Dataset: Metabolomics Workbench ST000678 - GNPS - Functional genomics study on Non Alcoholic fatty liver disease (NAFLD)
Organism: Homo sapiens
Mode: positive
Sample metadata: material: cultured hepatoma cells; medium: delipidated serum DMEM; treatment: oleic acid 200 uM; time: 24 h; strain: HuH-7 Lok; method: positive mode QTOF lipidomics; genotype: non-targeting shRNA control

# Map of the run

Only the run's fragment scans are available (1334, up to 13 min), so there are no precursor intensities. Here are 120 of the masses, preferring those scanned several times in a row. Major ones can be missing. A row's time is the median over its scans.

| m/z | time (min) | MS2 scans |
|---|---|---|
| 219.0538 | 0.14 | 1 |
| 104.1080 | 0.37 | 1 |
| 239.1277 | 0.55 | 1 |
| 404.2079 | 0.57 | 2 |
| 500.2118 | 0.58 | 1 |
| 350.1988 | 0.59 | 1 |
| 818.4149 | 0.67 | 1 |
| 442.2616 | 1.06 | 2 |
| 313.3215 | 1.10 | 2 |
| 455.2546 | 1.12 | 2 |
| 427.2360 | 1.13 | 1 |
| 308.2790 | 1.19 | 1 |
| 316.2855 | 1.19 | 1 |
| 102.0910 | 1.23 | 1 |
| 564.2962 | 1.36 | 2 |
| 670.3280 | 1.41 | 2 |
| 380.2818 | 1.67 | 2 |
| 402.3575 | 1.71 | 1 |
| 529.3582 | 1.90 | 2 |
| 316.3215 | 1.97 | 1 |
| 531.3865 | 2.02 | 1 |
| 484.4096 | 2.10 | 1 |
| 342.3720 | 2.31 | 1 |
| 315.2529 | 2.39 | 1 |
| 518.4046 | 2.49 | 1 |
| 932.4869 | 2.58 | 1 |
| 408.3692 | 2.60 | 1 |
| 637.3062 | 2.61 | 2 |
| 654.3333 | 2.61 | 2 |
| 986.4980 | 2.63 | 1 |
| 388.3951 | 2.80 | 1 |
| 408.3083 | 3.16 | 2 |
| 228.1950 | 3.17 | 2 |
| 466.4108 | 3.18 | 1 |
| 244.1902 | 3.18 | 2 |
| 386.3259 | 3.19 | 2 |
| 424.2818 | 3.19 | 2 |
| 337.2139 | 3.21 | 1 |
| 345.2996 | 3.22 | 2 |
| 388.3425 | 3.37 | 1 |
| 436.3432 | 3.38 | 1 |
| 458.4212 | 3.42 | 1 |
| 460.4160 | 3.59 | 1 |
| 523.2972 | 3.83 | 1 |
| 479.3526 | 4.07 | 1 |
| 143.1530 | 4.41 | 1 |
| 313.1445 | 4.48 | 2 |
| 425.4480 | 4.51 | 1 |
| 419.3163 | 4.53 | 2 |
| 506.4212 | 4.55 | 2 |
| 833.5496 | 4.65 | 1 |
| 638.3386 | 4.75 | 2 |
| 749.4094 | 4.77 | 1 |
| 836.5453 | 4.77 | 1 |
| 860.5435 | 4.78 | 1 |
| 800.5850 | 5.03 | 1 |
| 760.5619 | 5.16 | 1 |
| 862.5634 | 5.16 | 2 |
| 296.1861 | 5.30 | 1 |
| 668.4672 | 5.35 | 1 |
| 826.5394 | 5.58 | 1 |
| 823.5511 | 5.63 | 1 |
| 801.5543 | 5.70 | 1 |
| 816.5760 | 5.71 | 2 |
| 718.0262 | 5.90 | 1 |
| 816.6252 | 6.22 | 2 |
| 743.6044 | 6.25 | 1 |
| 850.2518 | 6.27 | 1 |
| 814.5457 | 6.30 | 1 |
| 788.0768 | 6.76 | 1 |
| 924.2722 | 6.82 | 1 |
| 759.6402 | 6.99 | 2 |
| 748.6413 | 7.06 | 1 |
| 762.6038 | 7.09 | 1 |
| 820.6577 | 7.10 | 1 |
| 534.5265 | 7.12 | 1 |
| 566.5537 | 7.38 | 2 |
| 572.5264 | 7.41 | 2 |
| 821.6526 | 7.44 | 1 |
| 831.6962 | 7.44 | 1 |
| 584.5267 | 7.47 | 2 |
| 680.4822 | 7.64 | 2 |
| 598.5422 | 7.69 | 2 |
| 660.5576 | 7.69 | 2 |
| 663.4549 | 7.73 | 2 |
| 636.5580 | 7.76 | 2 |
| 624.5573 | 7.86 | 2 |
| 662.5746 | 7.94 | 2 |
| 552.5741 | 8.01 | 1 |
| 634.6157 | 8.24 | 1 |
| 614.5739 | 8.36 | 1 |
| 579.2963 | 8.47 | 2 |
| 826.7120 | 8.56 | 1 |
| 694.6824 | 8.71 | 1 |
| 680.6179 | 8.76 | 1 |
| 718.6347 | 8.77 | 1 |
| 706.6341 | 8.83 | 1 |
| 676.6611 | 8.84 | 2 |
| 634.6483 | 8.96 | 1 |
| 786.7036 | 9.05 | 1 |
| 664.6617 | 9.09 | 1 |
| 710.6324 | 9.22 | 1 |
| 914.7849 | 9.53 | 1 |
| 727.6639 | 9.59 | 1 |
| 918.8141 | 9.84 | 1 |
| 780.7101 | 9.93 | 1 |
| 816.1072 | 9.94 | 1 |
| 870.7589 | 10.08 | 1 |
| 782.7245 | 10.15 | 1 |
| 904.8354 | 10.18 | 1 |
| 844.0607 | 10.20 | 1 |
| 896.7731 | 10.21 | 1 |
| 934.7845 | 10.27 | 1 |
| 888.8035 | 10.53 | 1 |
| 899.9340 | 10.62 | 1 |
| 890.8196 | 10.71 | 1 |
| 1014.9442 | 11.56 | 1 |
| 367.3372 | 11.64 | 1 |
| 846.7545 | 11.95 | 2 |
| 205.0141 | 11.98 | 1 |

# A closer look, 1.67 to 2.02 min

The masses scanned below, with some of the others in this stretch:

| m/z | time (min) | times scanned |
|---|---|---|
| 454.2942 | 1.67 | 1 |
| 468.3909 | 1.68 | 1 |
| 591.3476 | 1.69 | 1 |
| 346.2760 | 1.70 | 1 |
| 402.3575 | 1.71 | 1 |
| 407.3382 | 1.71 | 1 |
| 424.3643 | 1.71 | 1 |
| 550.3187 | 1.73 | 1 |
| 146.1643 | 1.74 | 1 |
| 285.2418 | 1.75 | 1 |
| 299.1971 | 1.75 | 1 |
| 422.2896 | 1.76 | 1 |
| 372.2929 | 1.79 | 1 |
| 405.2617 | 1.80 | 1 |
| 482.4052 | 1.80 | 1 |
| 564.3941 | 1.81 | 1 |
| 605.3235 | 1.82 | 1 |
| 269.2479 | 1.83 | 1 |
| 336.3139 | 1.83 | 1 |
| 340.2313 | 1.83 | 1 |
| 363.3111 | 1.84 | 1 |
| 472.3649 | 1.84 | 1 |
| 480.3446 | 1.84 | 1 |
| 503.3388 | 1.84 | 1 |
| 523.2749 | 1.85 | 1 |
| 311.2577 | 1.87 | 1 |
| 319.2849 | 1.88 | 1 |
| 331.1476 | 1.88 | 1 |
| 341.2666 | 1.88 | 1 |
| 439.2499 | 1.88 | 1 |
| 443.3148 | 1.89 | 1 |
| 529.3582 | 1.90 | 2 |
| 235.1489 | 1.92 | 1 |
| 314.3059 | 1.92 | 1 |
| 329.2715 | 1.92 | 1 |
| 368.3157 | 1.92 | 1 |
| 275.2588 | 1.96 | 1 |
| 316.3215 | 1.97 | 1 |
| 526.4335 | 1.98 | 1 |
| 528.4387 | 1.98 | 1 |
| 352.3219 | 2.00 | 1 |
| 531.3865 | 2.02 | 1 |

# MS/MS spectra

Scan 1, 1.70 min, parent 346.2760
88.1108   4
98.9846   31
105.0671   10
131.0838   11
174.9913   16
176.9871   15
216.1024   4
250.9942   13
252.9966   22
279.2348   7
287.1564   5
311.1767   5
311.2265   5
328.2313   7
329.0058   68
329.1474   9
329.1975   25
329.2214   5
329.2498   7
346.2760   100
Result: Tentative composition C22H36NO2+. A better scan would help confirm this. Much of the strong signal is not assigned to this ion.

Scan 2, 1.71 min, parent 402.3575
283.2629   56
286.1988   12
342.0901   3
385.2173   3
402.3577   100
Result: Tentative composition C23H48NO4+. A better scan would help confirm this. (p = 0.80).
Annotated peaks:
  283.2629 = C18H35O2+
  402.3577 = C23H48NO4+ precursor

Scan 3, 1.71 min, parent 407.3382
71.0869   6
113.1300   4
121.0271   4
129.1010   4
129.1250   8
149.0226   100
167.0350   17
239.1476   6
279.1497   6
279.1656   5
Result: Tentative composition C22H47O6+. This ion alone may not settle the call.

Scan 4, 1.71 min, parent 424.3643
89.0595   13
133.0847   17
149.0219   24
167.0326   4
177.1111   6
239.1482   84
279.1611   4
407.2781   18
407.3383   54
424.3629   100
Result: Likely Laureth-5, CCCCCCCCCCCCOCCOCCOCCOCCOCCO or a close isomer (C22H46O6, [M+NH4]+). A better scan would help confirm this. (p = 0.72).
Annotated peaks:
  239.1482 = C10H23O6+
  407.3383 = C22H47O6+ (NH3 lost)
  424.3629 = C22H50NO6+ precursor

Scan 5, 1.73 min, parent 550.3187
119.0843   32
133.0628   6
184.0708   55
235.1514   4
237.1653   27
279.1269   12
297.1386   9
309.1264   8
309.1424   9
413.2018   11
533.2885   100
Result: Mass differences fit NH3 to 533.2885.

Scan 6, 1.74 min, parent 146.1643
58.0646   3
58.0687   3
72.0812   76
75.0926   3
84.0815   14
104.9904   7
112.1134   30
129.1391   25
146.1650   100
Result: Likely spermidine, NCCCCNCCCN or a close isomer (C7H19N3, [M+H]+). (p = 0.84).
Annotated peaks:
  58.0646 = C3H8N+ (C4H12N2 lost)
  72.0812 = C4H10N+ (C3H10N2 lost)
  75.0926 = C3H11N2+ (C4H9N lost)
  129.1391 = C7H17N2+ (NH3 lost)
  146.1650 = C7H20N3+ precursor
Possible structures for C7H19N3 [M+H]+ (probability):
  0.48 spermidine, NCCCCNCCCN
  0.52 not listed

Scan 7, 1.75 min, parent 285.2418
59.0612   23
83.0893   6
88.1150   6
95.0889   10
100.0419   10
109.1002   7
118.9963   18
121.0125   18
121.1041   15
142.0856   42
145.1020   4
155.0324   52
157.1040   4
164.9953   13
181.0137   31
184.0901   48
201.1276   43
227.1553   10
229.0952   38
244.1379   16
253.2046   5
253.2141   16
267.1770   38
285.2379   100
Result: Tentative composition C17H33O3+. A better scan would help confirm this.

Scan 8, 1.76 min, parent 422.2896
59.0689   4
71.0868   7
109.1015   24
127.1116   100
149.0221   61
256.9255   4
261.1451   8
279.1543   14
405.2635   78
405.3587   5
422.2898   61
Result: Tentative composition C24H40NO5+. This ion alone may not settle the call. (p = 0.66).
Annotated peaks:
  109.1015 = C8H13+
  127.1116 = C8H15O+
  405.2635 = C24H37O5+ (NH3 lost)
  422.2898 = C24H40NO5+ precursor

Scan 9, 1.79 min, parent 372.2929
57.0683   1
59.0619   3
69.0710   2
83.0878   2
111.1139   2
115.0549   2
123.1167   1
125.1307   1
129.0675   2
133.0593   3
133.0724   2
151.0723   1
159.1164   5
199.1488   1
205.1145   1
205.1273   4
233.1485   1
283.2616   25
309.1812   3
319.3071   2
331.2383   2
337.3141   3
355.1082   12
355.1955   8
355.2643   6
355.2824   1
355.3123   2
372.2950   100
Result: Mass differences fit NH3 to 355.2643. Small ions: 159.1164 C12H15+, 123.1167 C9H15+, 115.0549 C9H7+.

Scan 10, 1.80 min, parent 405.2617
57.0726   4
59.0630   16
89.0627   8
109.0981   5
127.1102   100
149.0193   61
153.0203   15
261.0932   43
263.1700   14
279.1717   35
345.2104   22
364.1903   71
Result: Tentative composition C24H37O5+. A better scan would help confirm this. Much of the strong signal is not assigned to this ion.

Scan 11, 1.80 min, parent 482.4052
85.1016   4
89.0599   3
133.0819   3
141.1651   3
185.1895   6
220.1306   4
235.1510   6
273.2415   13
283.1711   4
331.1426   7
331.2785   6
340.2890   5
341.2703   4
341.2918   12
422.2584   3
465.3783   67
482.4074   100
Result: C25H56NO7+; most likely C25H52O7 as [M+NH4]+. No structure assigned. A better scan would help confirm this. (p = 0.71).
Annotated peaks:
  85.1016 = C6H13+
  185.1895 = C12H25O+
  465.3783 = C25H53O7+ (NH3 lost)
  482.4074 = C25H56NO7+ precursor
Possible structures for C25H52O7 [M+NH4]+ (probability):
  0.16 CCCCCCCCCCCCCOCCOCCOCCOCCOCCOCCO
  0.07 CCCCCCCCCCCC(C)OCCOCCOCCOCCOCCOCCO (in silico)
  0.77 not listed

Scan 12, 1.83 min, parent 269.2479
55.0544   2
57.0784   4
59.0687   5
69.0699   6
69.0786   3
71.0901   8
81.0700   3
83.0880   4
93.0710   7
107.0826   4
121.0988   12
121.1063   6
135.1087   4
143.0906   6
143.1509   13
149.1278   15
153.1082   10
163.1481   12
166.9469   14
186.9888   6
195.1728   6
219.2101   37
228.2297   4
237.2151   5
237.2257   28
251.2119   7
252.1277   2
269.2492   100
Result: A weak lead: FA 16:1 methyl ester, C17H32O2, [M+H]+.

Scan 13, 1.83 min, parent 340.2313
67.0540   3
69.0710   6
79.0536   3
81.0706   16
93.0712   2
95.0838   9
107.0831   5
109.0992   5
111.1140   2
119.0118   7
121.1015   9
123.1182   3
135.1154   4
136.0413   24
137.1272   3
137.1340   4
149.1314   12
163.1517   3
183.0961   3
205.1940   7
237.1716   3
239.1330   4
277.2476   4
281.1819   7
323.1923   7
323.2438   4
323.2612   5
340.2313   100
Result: Small ions: 121.1015 C9H13+, 81.0706 C6H9+, 79.0536 C6H7+, 67.0540 C5H7+.

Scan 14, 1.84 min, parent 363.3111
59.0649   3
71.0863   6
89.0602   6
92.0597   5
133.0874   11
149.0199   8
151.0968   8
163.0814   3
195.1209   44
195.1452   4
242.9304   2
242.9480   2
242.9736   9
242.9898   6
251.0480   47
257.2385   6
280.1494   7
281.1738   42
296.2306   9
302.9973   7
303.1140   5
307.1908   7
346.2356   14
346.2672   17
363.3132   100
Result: Small ions: 89.0602 C4H9O2+, 71.0863 C5H11+.

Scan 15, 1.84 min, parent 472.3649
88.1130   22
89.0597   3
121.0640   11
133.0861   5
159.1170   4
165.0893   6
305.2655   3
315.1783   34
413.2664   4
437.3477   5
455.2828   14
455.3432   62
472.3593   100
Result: The ion is C26H50NO6+. A better scan would help confirm this.

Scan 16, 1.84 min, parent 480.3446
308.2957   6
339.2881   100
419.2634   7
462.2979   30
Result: Tentative composition C24H51NO6P+. (p = 0.57).
Annotated peaks:
  308.2957 = C20H38NO+
  339.2881 = C21H39O3+

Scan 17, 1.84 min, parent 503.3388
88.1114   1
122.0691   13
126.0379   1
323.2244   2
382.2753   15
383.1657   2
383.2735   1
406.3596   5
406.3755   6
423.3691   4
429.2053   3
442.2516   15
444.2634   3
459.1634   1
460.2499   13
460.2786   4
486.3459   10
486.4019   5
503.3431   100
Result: Tentative composition C28H47N4O2S+. A better scan would help confirm this.

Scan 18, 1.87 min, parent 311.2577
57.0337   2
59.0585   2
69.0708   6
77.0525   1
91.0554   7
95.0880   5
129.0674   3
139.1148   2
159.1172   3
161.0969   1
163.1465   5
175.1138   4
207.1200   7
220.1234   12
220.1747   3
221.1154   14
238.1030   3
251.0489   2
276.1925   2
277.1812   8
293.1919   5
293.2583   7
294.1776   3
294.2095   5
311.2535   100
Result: Small ions: 69.0708 C5H9+, 57.0337 C3H5O+.

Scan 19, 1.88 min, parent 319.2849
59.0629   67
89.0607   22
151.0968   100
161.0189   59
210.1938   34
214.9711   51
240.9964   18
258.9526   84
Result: Tentative composition C18H39O4+.

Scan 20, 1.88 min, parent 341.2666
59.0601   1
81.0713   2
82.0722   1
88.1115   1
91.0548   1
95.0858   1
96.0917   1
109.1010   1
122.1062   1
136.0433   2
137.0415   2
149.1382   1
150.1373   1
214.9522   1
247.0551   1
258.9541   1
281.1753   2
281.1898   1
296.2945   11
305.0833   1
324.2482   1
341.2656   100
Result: Tentative composition C18H38NaO4+. This ion alone may not settle the call.

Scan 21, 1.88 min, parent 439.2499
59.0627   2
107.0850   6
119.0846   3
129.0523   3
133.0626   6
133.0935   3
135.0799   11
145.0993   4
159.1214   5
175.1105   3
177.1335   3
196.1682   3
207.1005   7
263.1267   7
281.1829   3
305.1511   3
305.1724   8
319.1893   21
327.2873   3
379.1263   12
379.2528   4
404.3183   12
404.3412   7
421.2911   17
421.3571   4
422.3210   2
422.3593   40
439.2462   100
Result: Small ions: 119.0846 C9H11+, 107.0850 C8H11+.

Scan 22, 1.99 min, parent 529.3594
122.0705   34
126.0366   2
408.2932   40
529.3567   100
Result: C30H49N4O2S+; most likely C30H49N4O2S as [M]+. No structure assigned. (p = 0.88).
Annotated peaks:
  122.0705 = C6H8N3+
  126.0366 = C6H8NS+
  408.2932 = C24H42NO2S+
  529.3567 = C30H49N4O2S+ precursor
Possible structures for C30H49N4O2S [M]+ (probability):
  0.14 CCCCCCCCC=CCCCCCCCC(=O)OCCc1sc[n+](Cc2cnc(C)nc2N)c1C (in silico)
  0.86 not listed

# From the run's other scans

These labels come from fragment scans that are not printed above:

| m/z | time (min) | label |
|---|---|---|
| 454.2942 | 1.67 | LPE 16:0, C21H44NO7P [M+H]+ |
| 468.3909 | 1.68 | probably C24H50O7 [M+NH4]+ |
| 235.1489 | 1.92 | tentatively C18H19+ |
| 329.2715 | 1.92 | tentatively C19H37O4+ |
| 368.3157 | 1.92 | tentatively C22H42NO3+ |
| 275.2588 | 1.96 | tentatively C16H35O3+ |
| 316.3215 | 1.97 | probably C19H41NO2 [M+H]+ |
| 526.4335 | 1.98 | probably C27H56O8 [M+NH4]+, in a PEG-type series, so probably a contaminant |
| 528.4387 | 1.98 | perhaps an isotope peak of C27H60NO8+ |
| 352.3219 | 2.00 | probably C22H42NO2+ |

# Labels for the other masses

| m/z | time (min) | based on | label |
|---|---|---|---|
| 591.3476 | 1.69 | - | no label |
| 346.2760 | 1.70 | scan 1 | tentatively C22H36NO2+ (the spectrum may be mixed) |
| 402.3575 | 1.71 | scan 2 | tentatively C23H48NO4+ |
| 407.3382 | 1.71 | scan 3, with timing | probably [M+H]+ of the molecule that gives 424.3643 (likely Laureth-5 or an isomer), usually a lab contaminant |
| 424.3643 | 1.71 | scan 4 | likely Laureth-5 or an isomer, C22H46O6 [M+NH4]+, usually a lab contaminant |
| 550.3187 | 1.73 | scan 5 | no label |
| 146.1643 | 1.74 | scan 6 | likely spermidine or an isomer, C7H19N3 [M+H]+ |
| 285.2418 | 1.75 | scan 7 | tentatively C17H33O3+ |
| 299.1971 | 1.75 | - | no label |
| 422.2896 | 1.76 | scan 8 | tentatively C24H40NO5+ |
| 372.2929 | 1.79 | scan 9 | no label |
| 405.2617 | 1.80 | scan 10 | tentatively C24H37O5+ (the spectrum may be mixed) |
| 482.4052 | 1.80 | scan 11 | probably C25H52O7 [M+NH4]+, in a PEG-type series, so probably a contaminant |
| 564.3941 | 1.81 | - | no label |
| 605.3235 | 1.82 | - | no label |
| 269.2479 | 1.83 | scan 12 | tentatively FA 16:1 methyl ester, C17H32O2 [M+H]+ |
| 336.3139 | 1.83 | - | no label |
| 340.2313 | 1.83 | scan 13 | no label |
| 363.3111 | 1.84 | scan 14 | no label |
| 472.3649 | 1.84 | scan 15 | probably C26H50NO6+ |
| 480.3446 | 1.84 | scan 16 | tentatively C24H51NO6P+ |
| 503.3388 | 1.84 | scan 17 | tentatively C28H47N4O2S+ |
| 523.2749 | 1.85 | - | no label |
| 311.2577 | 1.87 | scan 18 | no label |
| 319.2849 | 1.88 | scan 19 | tentatively C18H39O4+ |
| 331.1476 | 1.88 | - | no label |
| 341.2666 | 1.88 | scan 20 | tentatively C18H38NaO4+ |
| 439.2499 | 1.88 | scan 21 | no label |
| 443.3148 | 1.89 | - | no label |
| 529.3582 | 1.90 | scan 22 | probably C30H49N4O2S [M]+ |
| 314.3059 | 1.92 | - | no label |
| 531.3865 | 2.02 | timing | probably [M+Na]+ of the molecule that gives 526.4335 (C27H56O8), in a PEG-type series, so probably a contaminant |

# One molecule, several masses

- At 1.71 min, 2 masses probably come from one molecule, likely Laureth-5 or an isomer (C22H46O6), usually a lab contaminant: 424.3643 [M+NH4]+ and 407.3382 [M+H]+.
- At 1.98 min, 2 masses probably come from one molecule, C27H56O8, in a PEG-type series, so probably a contaminant: 526.4335 [M+NH4]+ and 531.3865 [M+Na]+.